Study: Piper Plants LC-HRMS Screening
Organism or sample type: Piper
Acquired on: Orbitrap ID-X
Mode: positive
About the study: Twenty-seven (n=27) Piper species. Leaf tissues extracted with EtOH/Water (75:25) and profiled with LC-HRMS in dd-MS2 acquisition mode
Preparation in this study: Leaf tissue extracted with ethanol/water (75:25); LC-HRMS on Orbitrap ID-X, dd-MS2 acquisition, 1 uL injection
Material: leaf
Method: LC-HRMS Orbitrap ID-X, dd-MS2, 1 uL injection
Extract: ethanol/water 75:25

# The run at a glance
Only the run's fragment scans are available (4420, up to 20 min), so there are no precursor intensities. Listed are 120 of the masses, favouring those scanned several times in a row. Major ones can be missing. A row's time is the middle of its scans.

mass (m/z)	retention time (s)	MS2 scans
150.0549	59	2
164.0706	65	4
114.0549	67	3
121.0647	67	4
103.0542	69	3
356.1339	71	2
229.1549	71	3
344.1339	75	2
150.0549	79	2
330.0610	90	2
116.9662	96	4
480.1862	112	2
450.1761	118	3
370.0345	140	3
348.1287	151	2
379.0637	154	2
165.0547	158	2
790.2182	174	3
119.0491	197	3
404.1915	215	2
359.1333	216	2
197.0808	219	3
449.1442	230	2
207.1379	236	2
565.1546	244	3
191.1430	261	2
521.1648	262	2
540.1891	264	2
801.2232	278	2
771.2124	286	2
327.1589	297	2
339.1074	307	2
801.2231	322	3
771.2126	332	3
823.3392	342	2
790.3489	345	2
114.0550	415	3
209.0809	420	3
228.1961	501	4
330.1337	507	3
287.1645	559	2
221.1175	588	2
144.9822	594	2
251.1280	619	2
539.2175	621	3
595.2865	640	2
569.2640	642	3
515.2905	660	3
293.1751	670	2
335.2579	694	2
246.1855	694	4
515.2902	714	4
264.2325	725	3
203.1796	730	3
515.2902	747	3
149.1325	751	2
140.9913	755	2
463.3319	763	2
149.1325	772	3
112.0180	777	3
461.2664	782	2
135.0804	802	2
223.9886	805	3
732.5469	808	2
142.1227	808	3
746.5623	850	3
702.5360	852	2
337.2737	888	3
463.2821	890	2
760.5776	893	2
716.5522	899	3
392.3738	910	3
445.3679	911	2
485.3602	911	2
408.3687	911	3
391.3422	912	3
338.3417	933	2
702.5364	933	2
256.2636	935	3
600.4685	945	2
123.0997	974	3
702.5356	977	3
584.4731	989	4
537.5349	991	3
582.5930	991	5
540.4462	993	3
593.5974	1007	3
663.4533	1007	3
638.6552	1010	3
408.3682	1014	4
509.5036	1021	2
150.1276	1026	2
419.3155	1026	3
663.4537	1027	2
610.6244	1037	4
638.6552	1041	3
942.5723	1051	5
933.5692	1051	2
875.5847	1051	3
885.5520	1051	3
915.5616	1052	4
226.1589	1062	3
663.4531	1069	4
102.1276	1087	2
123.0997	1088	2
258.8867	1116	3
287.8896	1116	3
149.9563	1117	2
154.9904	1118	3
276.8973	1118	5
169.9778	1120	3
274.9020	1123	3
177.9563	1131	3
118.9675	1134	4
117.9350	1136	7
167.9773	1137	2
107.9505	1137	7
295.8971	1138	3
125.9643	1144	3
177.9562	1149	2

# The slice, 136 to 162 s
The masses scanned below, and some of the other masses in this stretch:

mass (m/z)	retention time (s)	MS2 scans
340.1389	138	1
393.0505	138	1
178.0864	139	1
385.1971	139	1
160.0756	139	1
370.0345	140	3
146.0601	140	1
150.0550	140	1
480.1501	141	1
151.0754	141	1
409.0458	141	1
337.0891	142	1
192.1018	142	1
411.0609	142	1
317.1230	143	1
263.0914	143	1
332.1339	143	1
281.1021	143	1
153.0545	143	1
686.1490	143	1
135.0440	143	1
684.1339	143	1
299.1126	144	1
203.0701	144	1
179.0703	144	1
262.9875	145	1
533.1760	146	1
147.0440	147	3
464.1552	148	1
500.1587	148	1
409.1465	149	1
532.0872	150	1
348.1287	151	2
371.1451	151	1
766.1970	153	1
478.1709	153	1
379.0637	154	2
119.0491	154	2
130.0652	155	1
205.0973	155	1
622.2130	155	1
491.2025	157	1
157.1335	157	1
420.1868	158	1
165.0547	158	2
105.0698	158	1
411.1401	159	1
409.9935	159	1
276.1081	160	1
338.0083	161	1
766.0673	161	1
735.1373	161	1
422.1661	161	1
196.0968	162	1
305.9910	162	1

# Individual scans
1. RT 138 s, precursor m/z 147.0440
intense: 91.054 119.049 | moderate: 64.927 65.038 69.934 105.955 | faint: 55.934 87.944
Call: Composition C9H7O2+; not identified further.
Annotated peaks: m/z 119.049 C8H7O+ (loss of CO); m/z 91.054 C7H7+ (loss of C2O2); m/z 65.038 C5H5+ (loss of C4H2O2)

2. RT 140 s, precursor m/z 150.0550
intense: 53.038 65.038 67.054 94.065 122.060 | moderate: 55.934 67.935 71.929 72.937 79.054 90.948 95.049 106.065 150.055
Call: Composition C8H8NO2+; not identified further. Likely class: Pyridines and derivatives.
Annotated peaks: m/z 150.055 C8H8NO2+ precursor; m/z 122.060 C7H8NO+ (loss of CO); m/z 106.065 C7H8N+ (loss of CO2); m/z 95.049 C6H7O+ (loss of C2HNO); m/z 94.065 C6H8N+ (loss of C2O2); m/z 79.054 C6H7+ (loss of C2HNO2); m/z 67.054 C5H7+ (loss of C3HNO2); m/z 65.038 C5H5+ (loss of C3H3NO2); m/z 53.038 C4H5+ (loss of C4H3NO2)

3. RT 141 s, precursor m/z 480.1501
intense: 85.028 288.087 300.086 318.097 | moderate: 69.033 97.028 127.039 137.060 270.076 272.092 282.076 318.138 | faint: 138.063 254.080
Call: Composition C22H26NO11+; not identified further.
Annotated peaks: m/z 318.097 C16H16NO6+ (loss of C6H10O5); m/z 300.086 C16H14NO5+ (loss of C6H12O6); m/z 288.087 C15H14NO5+ (loss of C7H12O6); m/z 282.076 C16H12NO4+ (loss of C6H14O7); m/z 272.092 C15H14NO4+; m/z 270.076 C15H12NO4+; m/z 254.080 C15H12NO3+; m/z 127.039 C6H7O3+; m/z 97.028 C5H5O2+; m/z 85.028 C4H5O2+; m/z 69.033 C4H5O+

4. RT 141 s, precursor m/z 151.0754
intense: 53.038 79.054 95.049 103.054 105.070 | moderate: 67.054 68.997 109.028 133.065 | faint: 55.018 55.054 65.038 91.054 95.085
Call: Ion formula probably C9H11O2+. This spectrum alone may not be enough to confirm it.
Annotated peaks: m/z 133.065 C9H9O+ (loss of H2O); m/z 109.028 C6H5O2+ (loss of C3H6); m/z 105.070 C8H9+ (loss of CH2O2); m/z 103.054 C8H7+ (loss of CH4O2); m/z 95.049 C6H7O+ (loss of C3H4O); m/z 79.054 C6H7+ (loss of C3H4O2); m/z 68.997 C3HO2+ (loss of C6H10); m/z 67.054 C5H7+ (loss of C4H4O2); m/z 55.018 C3H3O+ (loss of C6H8O); m/z 53.038 C4H5+ (loss of C5H6O2)

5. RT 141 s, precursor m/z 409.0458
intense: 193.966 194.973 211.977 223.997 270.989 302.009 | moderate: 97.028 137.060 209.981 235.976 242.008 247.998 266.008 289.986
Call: Fragments with one fitting formula: 97.028 C5H5O2+.

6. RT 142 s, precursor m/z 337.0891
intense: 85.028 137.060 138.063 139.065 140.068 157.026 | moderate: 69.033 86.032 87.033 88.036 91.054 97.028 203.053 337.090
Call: Composition C14H18NaO8+; not identified further. This ion alone may not settle the call.
Annotated peaks: m/z 337.090 C14H18NaO8+ precursor; m/z 203.053 C6H12NaO6+ (loss of C8H6O2); m/z 157.026 C8H6NaO2+ (loss of C6H12O6); m/z 137.060 C8H9O2+; m/z 97.028 C5H5O2+; m/z 91.054 C7H7+; m/z 85.028 C4H5O2+; m/z 69.033 C4H5O+

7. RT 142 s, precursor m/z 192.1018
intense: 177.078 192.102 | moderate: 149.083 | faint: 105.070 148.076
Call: Composition C11H14NO2+; not identified further.
Annotated peaks: m/z 192.102 C11H14NO2+ precursor; m/z 177.078 C10H11NO2+•; m/z 149.083 C9H11NO+•

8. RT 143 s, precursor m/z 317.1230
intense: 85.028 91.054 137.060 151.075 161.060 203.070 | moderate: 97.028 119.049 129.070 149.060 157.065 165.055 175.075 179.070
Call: Tentatively Hydroxytyrosol 1-O-glucoside, OCC1OC(OCCc2ccc(O)c(O)c2)C(O)C(O)C1O or a related isomer (C14H20O8, [M+H]+).
Annotated peaks: m/z 203.070 C12H11O3+; m/z 179.070 C10H11O3+ (loss of C4H10O5); m/z 175.075 C11H11O2+; m/z 165.055 C9H9O3+ (loss of C5H12O5); m/z 161.060 C10H9O2+; m/z 157.065 C11H9O+; m/z 151.075 C9H11O2+ (loss of C5H10O6); m/z 149.060 C9H9O2+ (loss of C5H12O6); m/z 137.060 C8H9O2+ (loss of C6H12O6); m/z 129.070 C10H9+; m/z 119.049 C8H7O+ (loss of C6H14O7); m/z 97.028 C5H5O2+; m/z 91.054 C7H7+; m/z 85.028 C4H5O2+
Possible structures for C14H20O8 [M+H]+ (probability): Hydroxytyrosol 1-O-glucoside, OCC1OC(OCCc2ccc(O)c(O)c2)C(O)C(O)C1O: 11%; not listed: 89%

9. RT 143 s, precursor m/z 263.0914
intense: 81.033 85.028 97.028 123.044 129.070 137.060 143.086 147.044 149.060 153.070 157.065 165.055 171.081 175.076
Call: Composition C14H15O5+; not identified further.
Annotated peaks: m/z 175.076 C11H11O2+ (loss of C3H4O3); m/z 171.081 C12H11O+ (loss of C2H4O4); m/z 165.055 C9H9O3+ (loss of C5H6O2); m/z 157.065 C11H9O+ (loss of C3H6O4); m/z 153.070 C12H9+ (loss of C2H6O5); m/z 149.060 C9H9O2+ (loss of C5H6O3); m/z 147.044 C9H7O2+ (loss of C5H8O3); m/z 143.086 C11H11+ (loss of C3H4O5); m/z 137.060 C8H9O2+ (loss of C6H6O3); m/z 129.070 C10H9+ (loss of C4H6O5); m/z 123.044 C7H7O2+ (loss of C7H8O3); m/z 97.028 C5H5O2+ (loss of C9H10O3); m/z 85.028 C4H5O2+ (loss of C10H10O3); m/z 81.033 C5H5O+ (loss of C9H10O4)

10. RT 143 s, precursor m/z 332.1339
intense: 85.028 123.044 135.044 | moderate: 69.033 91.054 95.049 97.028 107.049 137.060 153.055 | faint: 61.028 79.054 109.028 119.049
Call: Level 3: related to the [M+NH4]+ ion of 3-[4-[(2S,3R,4S,5S,6R)-3,4,5-trihydroxy-6-(hydroxymethyl)oxan-2-yl]oxyphenyl]prop-2-enoic acid, O=C(O)C=Cc1ccc(OC2OC(CO)C(O)C(O)C2O)cc1, with -C (-12.0000 Da). That gives C14H18O8 ([M+NH4]+). The link is tentative.
Annotated peaks: m/z 135.044 C8H7O2+ (loss of C6H15NO6); m/z 123.044 C7H7O2+; m/z 119.049 C8H7O+; m/z 109.028 C6H5O2+; m/z 107.049 C7H7O+; m/z 97.028 C5H5O2+; m/z 95.049 C6H7O+; m/z 91.054 C7H7+; m/z 85.028 C4H5O2+; m/z 79.054 C6H7+; m/z 69.033 C4H5O+; m/z 61.028 C2H5O2+

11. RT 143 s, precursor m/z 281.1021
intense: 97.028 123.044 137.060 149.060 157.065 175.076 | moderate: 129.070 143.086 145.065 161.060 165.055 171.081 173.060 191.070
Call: Elutes with scan 8, and the two masses fit one molecule, C14H20O8, as [M+H]+ there and [M+H-2H2O]+ here. So this ion is probably C14H17O6+.
Annotated peaks: m/z 191.070 C11H11O3+ (loss of C3H6O3); m/z 175.076 C11H11O2+ (loss of C3H6O4); m/z 173.060 C11H9O2+ (loss of C3H8O4); m/z 171.081 C12H11O+ (loss of C2H6O5); m/z 165.055 C9H9O3+ (loss of C5H8O3); m/z 161.060 C10H9O2+ (loss of C4H8O4); m/z 157.065 C11H9O+ (loss of C3H8O5); m/z 149.060 C9H9O2+ (loss of C5H8O4); m/z 145.065 C10H9O+ (loss of C4H8O5); m/z 143.086 C11H11+ (loss of C3H6O6); m/z 137.060 C8H9O2+ (loss of C6H8O4); m/z 129.070 C10H9+ (loss of C4H8O6); m/z 123.044 C7H7O2+ (loss of C7H10O4); m/z 97.028 C5H5O2+ (loss of C9H12O4)

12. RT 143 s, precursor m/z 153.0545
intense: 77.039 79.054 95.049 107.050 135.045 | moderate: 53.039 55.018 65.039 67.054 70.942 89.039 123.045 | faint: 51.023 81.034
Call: Likely formula C8H8O3 ([M+H]+, ion C8H9O3+).
Annotated peaks: m/z 135.045 C8H7O2+ (loss of H2O); m/z 123.045 C7H7O2+ (loss of CH2O); m/z 107.050 C7H7O+ (loss of CH2O2); m/z 95.049 C6H7O+ (loss of C2H2O2); m/z 89.039 C7H5+ (loss of CH2O2 + H2O); m/z 81.034 C5H5O+ (loss of C3H4O2); m/z 79.054 C6H7+ (loss of C2H2O3); m/z 77.039 C6H5+ (loss of C2H4O3); m/z 67.054 C5H7+ (loss of C3H2O3); m/z 65.039 C5H5+ (loss of C3H4O3); m/z 55.018 C3H3O+ (loss of C5H6O2); m/z 53.039 C4H5+ (loss of C4H4O3)

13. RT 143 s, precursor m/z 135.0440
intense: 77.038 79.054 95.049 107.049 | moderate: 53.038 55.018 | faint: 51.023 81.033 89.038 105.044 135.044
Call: Comes out with scan 12, and together they fit one molecule, C8H8O3, as [M+H]+ there and [M+H-H2O]+ here. The ion is then C8H7O2+.
Annotated peaks: m/z 135.044 C8H7O2+ precursor; m/z 107.049 C7H7O+ (loss of CO); m/z 79.054 C6H7+ (loss of C2O2); m/z 77.038 C6H5+ (loss of C2H2O2); m/z 55.018 C3H3O+ (loss of C5H4O); m/z 53.038 C4H5+ (loss of C4H2O2); m/z 51.023 C4H3+ (loss of C4H4O2)

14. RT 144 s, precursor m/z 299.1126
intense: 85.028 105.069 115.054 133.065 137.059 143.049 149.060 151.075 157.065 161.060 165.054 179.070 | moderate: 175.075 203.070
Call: Elutes with scan 8, and together they fit one molecule, C14H20O8, as [M+H]+ there and [M+H-H2O]+ here. So this ion is probably C14H19O7+.
Annotated peaks: m/z 203.070 C12H11O3+; m/z 179.070 C10H11O3+ (loss of C4H8O4); m/z 175.075 C11H11O2+ (loss of C3H8O5); m/z 165.054 C9H9O3+ (loss of C5H10O4); m/z 161.060 C10H9O2+ (loss of C4H10O5); m/z 157.065 C11H9O+; m/z 151.075 C9H11O2+ (loss of C5H8O5); m/z 149.060 C9H9O2+ (loss of C5H10O5); m/z 143.049 C10H7O+; m/z 137.059 C8H9O2+ (loss of C6H10O5); m/z 133.065 C9H9O+ (loss of C5H10O6); m/z 115.054 C9H7+ (loss of C5H12O7); m/z 105.069 C8H9+ (loss of C6H10O7); m/z 85.028 C4H5O2+

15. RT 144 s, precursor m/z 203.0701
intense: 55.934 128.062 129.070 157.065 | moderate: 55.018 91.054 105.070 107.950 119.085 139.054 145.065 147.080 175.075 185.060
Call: Composition C12H11O3+; not identified further.
Annotated peaks: m/z 175.075 C11H11O2+ (loss of CO); m/z 157.065 C11H9O+ (loss of CH2O2); m/z 147.080 C10H11O+ (loss of C2O2); m/z 145.065 C10H9O+ (loss of C2H2O2); m/z 139.054 C11H7+ (loss of CH2O2 + H2O); m/z 129.070 C10H9+ (loss of C2H2O3); m/z 128.062 C10H8+•; m/z 119.085 C9H11+ (loss of C3O3); m/z 105.070 C8H9+ (loss of C4H2O3); m/z 91.054 C7H7+ (loss of C5H4O3); m/z 55.018 C3H3O+ (loss of C9H8O2)

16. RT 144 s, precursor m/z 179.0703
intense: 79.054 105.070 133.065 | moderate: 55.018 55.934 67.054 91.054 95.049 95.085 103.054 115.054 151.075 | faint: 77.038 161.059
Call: Composition C10H11O3+; not identified further.
Annotated peaks: m/z 151.075 C9H11O2+ (loss of CO); m/z 133.065 C9H9O+ (loss of CH2O2); m/z 115.054 C9H7+ (loss of CH2O2 + H2O); m/z 105.070 C8H9+ (loss of C2H2O3); m/z 103.054 C8H7+ (loss of C2H4O3); m/z 95.085 C7H11+ (loss of C3O3); m/z 95.049 C6H7O+ (loss of C4H4O2); m/z 91.054 C7H7+ (loss of C3H4O3); m/z 79.054 C6H7+ (loss of C4H4O3); m/z 67.054 C5H7+ (loss of C5H4O3); m/z 55.018 C3H3O+ (loss of C7H8O2)

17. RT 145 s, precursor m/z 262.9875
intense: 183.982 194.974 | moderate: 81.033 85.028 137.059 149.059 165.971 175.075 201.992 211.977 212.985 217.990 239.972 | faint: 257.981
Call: Likely inorganic or metal-containing ion.

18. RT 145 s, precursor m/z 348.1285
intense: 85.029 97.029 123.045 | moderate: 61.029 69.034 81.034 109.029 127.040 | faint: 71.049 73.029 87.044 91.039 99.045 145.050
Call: Likely formula C14H18O9 ([M+NH4]+, ion C14H22NO9+).
Annotated peaks: m/z 127.040 C6H7O3+; m/z 123.045 C7H7O2+; m/z 109.029 C6H5O2+; m/z 99.045 C5H7O2+; m/z 97.029 C5H5O2+; m/z 85.029 C4H5O2+; m/z 81.034 C5H5O+; m/z 69.034 C4H5O+; m/z 61.029 C2H5O2+
Possible structures for C14H18O9 [M+NH4]+ (probability): O=C(O)Cc1ccc(O)c(OC2OC(CO)C(O)C(O)C2O)c1: 11%; O=C(O)Cc1ccc(O)cc1OC1OC(CO)C(O)C(O)C1O: 11%; Phenylacetic acid + 2O, O-Hex, O=C(O)Cc1cc(O)ccc1OC1OC(CO)C(O)C(O)C1O: 5%; O=C(O)Cc1ccc(OC2OC(CO)C(O)C(O)C2O)c(O)c1 (in silico): 5%; not listed: 68%

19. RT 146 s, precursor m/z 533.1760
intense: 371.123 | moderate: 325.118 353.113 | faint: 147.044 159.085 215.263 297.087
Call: Ion formula probably C25H29N2O11+.
Annotated peaks: m/z 371.123 C19H19N2O6+ (loss of C6H10O5); m/z 353.113 C19H17N2O5+ (loss of C6H12O6); m/z 325.118 C18H17N2O4+

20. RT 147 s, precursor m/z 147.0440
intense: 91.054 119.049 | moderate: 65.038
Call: Composition C9H7O2+; not identified further.
Annotated peaks: m/z 119.049 C8H7O+ (loss of CO); m/z 91.054 C7H7+ (loss of C2O2); m/z 65.038 C5H5+ (loss of C4H2O2)

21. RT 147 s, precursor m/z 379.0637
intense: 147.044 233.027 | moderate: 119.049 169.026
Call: [M+Na]+ of C15H16O10; best candidate, uncertain: Coumaroyl + C6H9O8, O=C(C=Cc1ccc(O)cc1)OC(C(=O)O)C(O)C(O)C(O)C(=O)O.
Annotated peaks: m/z 233.027 C6H10NaO8+ (loss of C9H6O2); m/z 169.026 C9H6NaO2+; m/z 147.044 C9H7O2+; m/z 119.049 C8H7O+
Possible structures for C15H16O10 [M+Na]+ (probability): Coumaroyl + C6H9O8, O=C(C=Cc1ccc(O)cc1)OC(C(=O)O)C(O)C(O)C(O)C(=O)O: 67%; not listed: 33%

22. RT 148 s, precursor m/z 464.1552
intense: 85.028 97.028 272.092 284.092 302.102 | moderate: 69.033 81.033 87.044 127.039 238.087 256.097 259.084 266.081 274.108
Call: Composition C22H26NO10+; not identified further.
Annotated peaks: m/z 302.102 C16H16NO5+ (loss of C6H10O5); m/z 284.092 C16H14NO4+ (loss of C6H12O6); m/z 272.092 C15H14NO4+ (loss of C7H12O6); m/z 266.081 C16H12NO3+ (loss of C6H14O7); m/z 256.097 C15H14NO3+; m/z 238.087 C15H12NO2+; m/z 127.039 C6H7O3+; m/z 97.028 C5H5O2+; m/z 87.044 C4H7O2+; m/z 85.028 C4H5O2+; m/z 81.033 C5H5O+; m/z 69.033 C4H5O+

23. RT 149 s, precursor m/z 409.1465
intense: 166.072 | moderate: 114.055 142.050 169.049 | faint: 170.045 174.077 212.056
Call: Fragments with one fitting formula: 169.049 C8H9O4+, 166.072 C6H8N5O+, 142.050 C6H8NO3+, 114.055 C5H8NO2+. Ranked ion formulas (unconfirmed): C16H21N6O7+, score 0.38.

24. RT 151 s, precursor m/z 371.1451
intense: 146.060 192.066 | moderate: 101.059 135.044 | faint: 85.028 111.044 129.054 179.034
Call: Likely formula C16H19NO8 ([M+NH4]+, ion C16H23N2O8+).
Annotated peaks: m/z 192.066 C10H10NO3+ (loss of C6H13NO5); m/z 179.034 C9H7O4+ (loss of C7H16N2O4); m/z 146.060 C9H8NO+; m/z 135.044 C8H7O2+; m/z 129.054 C6H9O3+; m/z 101.059 C5H9O2+; m/z 85.028 C4H5O2+
Possible structures for C16H19NO8 [M+NH4]+ (probability): O=C(O)Cc1cn(OC2OC(CO)C(O)C(O)C2O)c2ccccc12: 4%; 2-oxindole-3-acetyl-glucose, O=C(CC1C(=O)Nc2ccccc21)OC1OC(CO)C(O)C(O)C1O: 4%; O=C(O)Cc1c[nH]c2ccc(OC3OC(CO)C(O)C(O)C3O)cc12 (in silico): 3%; not listed: 89%

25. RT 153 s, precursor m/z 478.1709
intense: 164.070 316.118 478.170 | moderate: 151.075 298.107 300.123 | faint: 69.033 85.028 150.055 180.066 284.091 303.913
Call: Ion formula probably C23H28NO10+.
Annotated peaks: m/z 478.170 C23H28NO10+ precursor; m/z 316.118 C17H18NO5+ (loss of C6H10O5); m/z 300.123 C17H18NO4+ (loss of C6H10O6); m/z 298.107 C17H16NO4+ (loss of C6H12O6); m/z 284.091 C16H14NO4+ (loss of C7H14O6); m/z 180.066 C9H10NO3+; m/z 164.070 C9H10NO2+; m/z 151.075 C9H11O2+; m/z 150.055 C8H8NO2+; m/z 85.028 C4H5O2+; m/z 69.033 C4H5O+

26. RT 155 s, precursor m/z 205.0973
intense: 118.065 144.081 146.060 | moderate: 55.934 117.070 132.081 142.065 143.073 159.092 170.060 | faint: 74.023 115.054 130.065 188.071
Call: Putatively Tryptophan (C11H12N2O2, [M+H]+): C(=O)(O)C(N)Cc1c[nH]c2ccccc12.
Annotated peaks: m/z 188.071 C11H10NO2+ (loss of NH3); m/z 170.060 C11H8NO+ (loss of H2O + NH3); m/z 159.092 C10H11N2+ tryptophan immonium; m/z 146.060 C9H8NO+ (loss of C2H5NO); m/z 144.081 C10H10N+ (loss of CH3NO2); m/z 142.065 C10H8N+ (loss of CH5NO2); m/z 132.081 C9H10N+ from *Cc1c[nH]c2ccccc12; m/z 130.065 C9H8N+ indolylmethyl (quinolinium); m/z 118.065 C8H8N+ from *c1c[nH]c2ccccc12; m/z 117.070 C9H9+ (loss of C2H4N2O2); m/z 115.054 C9H7+ (loss of C2H6N2O2); m/z 74.023 C2H4NO2+ (loss of C9H9N)

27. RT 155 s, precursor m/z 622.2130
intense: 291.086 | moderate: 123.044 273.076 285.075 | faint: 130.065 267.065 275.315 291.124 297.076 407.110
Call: Ion formula probably C29H36NO14+.
Annotated peaks: m/z 291.086 C15H15O6+; m/z 285.075 C16H13O5+; m/z 273.076 C15H13O5+; m/z 123.044 C7H7O2+

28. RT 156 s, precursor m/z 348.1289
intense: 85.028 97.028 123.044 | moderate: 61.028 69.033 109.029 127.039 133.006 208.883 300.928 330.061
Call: Composition C14H22NO9+; not identified further.
Annotated peaks: m/z 127.039 C6H7O3+; m/z 123.044 C7H7O2+; m/z 109.029 C6H5O2+; m/z 97.028 C5H5O2+; m/z 85.028 C4H5O2+; m/z 69.033 C4H5O+; m/z 61.028 C2H5O2+

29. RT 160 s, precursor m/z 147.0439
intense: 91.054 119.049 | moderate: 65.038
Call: Composition C9H7O2+; not identified further.
Annotated peaks: m/z 119.049 C8H7O+ (loss of CO); m/z 91.054 C7H7+ (loss of C2O2); m/z 65.038 C5H5+ (loss of C4H2O2)

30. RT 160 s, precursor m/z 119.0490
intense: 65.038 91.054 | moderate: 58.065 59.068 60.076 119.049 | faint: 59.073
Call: Composition C8H7O+; not identified further.
Annotated peaks: m/z 119.049 C8H7O+ precursor; m/z 91.054 C7H7+ (loss of CO); m/z 65.038 C5H5+ (loss of C3H2O)

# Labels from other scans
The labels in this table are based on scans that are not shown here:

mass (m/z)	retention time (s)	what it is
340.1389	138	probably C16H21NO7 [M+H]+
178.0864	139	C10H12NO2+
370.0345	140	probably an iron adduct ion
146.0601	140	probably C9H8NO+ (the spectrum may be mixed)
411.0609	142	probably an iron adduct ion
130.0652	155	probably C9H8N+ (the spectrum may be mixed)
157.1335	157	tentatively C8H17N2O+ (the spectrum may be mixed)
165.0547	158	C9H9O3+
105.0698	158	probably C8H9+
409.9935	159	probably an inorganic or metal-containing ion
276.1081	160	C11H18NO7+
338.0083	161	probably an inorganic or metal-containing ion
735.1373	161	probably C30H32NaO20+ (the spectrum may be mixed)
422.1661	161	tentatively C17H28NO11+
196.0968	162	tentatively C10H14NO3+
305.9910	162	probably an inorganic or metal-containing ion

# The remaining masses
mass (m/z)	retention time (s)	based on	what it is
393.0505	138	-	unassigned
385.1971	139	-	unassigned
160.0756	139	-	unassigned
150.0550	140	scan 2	C8H8NO2+
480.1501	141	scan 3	C22H26NO11+
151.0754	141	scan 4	tentatively C9H11O2+
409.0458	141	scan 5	unassigned
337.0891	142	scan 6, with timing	probably [M+Na]+ of the molecule that gives 332.1339 (C14H18O8)
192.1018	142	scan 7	C11H14NO2+
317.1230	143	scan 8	tentatively Hydroxytyrosol 1-O-glucoside or an isomer, C14H20O8 [M+H]+
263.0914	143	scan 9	C14H15O5+
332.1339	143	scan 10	probably C14H18O8 [M+NH4]+
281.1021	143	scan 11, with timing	probably [M+H-2H2O]+ of the molecule that gives 317.1230 (tentatively Hydroxytyrosol 1-O-glucoside or an isomer)
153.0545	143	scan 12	probably C8H8O3 [M+H]+
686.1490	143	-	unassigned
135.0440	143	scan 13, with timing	probably [M+H-H2O]+ of the molecule that gives 153.0545 (C8H8O3)
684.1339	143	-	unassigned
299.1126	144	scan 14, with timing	probably [M+H-H2O]+ of the molecule that gives 317.1230 (tentatively Hydroxytyrosol 1-O-glucoside or an isomer)
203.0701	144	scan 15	C12H11O3+
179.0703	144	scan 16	C10H11O3+
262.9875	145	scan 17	probably an inorganic or metal-containing ion
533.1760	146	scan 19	tentatively C25H29N2O11+
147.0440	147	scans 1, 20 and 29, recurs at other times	C9H7O2+ (perhaps background, or a peak's tail)
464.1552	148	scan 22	C22H26NO10+
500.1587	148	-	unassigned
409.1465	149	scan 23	unassigned
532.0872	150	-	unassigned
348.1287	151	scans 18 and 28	probably C14H18O9 [M+NH4]+
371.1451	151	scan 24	probably C16H19NO8 [M+NH4]+
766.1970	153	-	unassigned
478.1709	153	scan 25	tentatively C23H28NO10+
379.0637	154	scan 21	tentatively Coumaroyl + C6H9O8, C15H16O10 [M+Na]+
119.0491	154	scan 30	C8H7O+
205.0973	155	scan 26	putatively Tryptophan, C11H12N2O2 [M+H]+
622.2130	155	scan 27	tentatively C29H36NO14+
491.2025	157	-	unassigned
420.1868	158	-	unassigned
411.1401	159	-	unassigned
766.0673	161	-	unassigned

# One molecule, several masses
- At 143 s, 3 masses probably come from one molecule, tentatively Hydroxytyrosol 1-O-glucoside or an isomer (C14H20O8): 317.1230 [M+H]+, 299.1126 [M+H-H2O]+ and 281.1021 [M+H-2H2O]+.
- At 143 s, 2 masses probably come from one molecule, C14H18O8: 332.1339 [M+NH4]+ and 337.0891 [M+Na]+.
- At 143 s, 2 masses probably come from one molecule, C8H8O3: 153.0545 [M+H]+ and 135.0440 [M+H-H2O]+.